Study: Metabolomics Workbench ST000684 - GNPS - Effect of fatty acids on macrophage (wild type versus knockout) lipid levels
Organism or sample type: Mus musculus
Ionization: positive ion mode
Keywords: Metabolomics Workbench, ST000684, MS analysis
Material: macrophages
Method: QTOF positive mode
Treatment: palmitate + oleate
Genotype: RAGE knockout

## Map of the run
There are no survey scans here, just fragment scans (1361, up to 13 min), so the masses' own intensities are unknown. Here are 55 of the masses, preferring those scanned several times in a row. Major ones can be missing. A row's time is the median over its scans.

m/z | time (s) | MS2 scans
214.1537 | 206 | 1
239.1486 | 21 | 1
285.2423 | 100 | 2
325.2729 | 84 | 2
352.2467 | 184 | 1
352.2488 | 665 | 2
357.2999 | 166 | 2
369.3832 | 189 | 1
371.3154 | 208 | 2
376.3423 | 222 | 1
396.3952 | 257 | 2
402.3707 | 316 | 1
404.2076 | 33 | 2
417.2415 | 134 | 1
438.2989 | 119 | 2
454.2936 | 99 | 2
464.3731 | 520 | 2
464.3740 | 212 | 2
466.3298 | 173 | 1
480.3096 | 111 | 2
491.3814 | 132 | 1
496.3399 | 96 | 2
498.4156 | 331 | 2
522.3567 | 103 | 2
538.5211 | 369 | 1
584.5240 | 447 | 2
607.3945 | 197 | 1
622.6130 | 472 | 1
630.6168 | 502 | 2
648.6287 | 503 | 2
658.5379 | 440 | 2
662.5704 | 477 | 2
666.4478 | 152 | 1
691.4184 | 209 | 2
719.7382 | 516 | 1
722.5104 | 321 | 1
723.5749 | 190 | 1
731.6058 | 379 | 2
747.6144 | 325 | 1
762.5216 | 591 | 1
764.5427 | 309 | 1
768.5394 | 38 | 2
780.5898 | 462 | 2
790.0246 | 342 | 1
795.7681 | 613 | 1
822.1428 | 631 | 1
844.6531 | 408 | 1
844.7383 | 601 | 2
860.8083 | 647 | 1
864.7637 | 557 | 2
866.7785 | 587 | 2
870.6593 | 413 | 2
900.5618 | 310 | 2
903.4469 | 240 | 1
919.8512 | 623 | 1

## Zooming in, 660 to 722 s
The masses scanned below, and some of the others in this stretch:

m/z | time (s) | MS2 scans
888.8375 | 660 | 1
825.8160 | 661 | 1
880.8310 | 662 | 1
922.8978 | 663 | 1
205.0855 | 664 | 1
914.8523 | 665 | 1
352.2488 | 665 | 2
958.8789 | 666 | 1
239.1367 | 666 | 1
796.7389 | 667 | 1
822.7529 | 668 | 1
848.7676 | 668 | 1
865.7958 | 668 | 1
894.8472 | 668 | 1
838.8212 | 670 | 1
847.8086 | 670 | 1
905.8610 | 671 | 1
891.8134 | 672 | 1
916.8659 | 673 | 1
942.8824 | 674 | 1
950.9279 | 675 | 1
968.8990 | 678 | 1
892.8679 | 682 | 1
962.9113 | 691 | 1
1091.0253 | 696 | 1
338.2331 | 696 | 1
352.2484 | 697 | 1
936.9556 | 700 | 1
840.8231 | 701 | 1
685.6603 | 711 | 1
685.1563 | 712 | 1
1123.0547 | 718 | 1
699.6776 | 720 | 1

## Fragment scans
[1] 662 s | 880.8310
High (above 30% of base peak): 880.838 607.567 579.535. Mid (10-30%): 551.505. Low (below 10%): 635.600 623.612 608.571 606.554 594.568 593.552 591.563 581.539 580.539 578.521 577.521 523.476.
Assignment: Level 3: TG 52:0 | C55H106O6 | [M+NH4]+. Only the total of carbons and double bonds is known.
Peaks:
- 551.505 C35H67O4+
- 579.535 C37H71O4+
- 593.552 C38H73O4+
- 607.567 C39H75O4+
- 880.838 C55H110NO6+ (precursor)

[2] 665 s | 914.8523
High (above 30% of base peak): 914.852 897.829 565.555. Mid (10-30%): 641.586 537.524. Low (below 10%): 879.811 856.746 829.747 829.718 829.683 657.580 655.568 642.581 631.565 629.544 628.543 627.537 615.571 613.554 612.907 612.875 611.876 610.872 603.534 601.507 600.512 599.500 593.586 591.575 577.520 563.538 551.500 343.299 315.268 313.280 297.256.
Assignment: Best ion formula, uncertain: C59H112NO5+.
Peaks:
- 315.268 C22H35O+
- 537.524 C35H69O3+
- 563.538 C37H71O3+
- 565.555 C37H73O3+
- 577.520 C37H69O4+
- 593.586 C39H77O3+
- 603.534 C39H71O4+
- 613.554 C41H73O3+
- 615.571 C41H75O3+
- 641.586 C43H77O3+
- 657.580 C43H77O4+
- 897.829 C59H109O5+ loss of NH3
- 914.852 C59H112NO5+ (precursor)

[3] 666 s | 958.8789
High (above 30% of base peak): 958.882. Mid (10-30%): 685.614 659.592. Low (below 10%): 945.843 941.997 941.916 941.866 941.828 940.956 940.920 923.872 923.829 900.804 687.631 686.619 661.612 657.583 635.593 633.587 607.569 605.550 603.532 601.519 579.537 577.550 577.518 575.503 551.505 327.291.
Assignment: Level 3: TG 58:3 | C61H112O6 | [M+NH4]+. Sum composition; the individual chains are not resolved.
Peaks:
- 551.505 C35H67O4+
- 575.503 C37H67O4+
- 577.518 C37H69O4+
- 579.537 C37H71O4+
- 601.519 C39H69O4+
- 603.532 C39H71O4+
- 605.550 C39H73O4+
- 607.569 C39H75O4+
- 635.593 C41H79O4+
- 657.583 C43H77O4+
- 661.612 C43H81O4+
- 685.614 C45H81O4+
- 687.631 C45H83O4+
- 900.804 C57H106NO6+ loss of C4H10
- 958.882 C61H116NO6+ (precursor)

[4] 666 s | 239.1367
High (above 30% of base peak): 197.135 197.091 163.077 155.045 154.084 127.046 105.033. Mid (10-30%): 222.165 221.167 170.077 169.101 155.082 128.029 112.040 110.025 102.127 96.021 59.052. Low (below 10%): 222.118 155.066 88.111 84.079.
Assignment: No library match. Formula: undetermined. Neutral losses: C3H6 to 197.091. Low-mass fragments fit 102.127 C6H16N+.

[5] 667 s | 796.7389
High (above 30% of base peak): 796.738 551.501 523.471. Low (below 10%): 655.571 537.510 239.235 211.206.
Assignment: Level 3: TG 46:0 | C49H94O6 | [M+NH4]+.
Peaks:
- 523.471 C33H63O4+
- 551.501 C35H67O4+
- 796.738 C49H98NO6+ (precursor)

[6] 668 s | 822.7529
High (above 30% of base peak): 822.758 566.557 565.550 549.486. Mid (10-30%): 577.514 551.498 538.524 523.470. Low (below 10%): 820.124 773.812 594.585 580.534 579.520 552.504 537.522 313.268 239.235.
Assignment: Lipid: TG 48:1 (C51H96O6, [M+NH4]+). Sum composition; the individual chains are not resolved.
Peaks:
- 523.470 C33H63O4+
- 537.522 C35H69O3+
- 549.486 C35H65O4+
- 822.758 C51H100NO6+ (precursor)

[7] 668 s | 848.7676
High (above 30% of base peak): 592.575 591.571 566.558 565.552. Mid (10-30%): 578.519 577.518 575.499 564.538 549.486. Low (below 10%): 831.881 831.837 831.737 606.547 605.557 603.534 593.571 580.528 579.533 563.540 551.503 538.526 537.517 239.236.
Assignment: Best ion formula, uncertain: C53H102NO6+.
Peaks:
- 549.486 C35H65O4+
- 551.503 C35H67O4+
- 563.540 C37H71O3+
- 564.538 C36H70NO3+
- 565.552 C37H73O3+
- 575.499 C37H67O4+
- 577.518 C37H69O4+
- 591.571 C39H75O3+
- 606.547 C38H72NO4+

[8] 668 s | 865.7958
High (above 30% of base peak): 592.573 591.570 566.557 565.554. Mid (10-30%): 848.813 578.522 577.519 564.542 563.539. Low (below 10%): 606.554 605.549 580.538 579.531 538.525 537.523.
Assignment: Best ion formula, uncertain: C53H105N2O6+. Another ion of the same compound would help confirm this.

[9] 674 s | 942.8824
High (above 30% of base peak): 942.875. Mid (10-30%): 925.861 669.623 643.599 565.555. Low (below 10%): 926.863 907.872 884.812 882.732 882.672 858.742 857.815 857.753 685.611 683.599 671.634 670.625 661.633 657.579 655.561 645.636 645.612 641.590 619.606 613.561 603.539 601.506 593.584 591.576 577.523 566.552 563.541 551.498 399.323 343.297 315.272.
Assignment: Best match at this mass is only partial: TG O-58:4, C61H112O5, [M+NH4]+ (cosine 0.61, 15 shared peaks). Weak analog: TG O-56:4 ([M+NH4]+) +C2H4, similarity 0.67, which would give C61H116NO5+. Formula: undetermined.

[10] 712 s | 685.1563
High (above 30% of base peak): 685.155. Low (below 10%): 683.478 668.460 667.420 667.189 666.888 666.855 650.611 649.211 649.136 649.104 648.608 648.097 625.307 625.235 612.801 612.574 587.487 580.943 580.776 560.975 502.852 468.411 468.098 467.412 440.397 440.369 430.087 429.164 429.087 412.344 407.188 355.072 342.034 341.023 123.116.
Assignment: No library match. Formula: undetermined. Neutral losses: 2 H2O to 649.136. Low-mass fragments fit 123.116 C9H15+.

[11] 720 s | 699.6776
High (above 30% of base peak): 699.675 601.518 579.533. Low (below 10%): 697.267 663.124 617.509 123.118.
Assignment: Reads as inorganic or metal-containing ion.

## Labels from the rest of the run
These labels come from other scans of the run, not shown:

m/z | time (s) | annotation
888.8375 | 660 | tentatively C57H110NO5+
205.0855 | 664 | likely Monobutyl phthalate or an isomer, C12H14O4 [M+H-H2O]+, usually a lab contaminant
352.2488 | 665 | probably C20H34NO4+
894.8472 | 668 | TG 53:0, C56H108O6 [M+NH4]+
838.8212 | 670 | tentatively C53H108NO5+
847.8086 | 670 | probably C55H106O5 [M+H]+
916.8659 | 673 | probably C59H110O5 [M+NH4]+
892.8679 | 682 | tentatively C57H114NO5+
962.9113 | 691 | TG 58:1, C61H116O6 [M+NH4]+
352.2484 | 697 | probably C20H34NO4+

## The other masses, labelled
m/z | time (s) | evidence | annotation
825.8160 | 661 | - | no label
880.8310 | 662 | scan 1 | TG 52:0, C55H106O6 [M+NH4]+
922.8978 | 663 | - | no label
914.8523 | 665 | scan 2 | tentatively C59H112NO5+
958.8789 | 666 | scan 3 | TG 58:3, C61H112O6 [M+NH4]+
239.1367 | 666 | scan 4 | no label
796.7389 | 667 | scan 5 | TG 46:0, C49H94O6 [M+NH4]+
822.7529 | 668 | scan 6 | TG 48:1, C51H96O6 [M+NH4]+
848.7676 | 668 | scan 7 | tentatively C53H102NO6+
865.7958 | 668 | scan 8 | tentatively C53H105N2O6+
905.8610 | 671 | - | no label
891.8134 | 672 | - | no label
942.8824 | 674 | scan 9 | no label
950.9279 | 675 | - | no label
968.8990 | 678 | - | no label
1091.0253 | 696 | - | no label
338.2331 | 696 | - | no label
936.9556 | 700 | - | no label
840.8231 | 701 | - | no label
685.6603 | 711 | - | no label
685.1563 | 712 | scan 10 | no label
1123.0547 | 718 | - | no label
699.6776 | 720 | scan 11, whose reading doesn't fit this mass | no label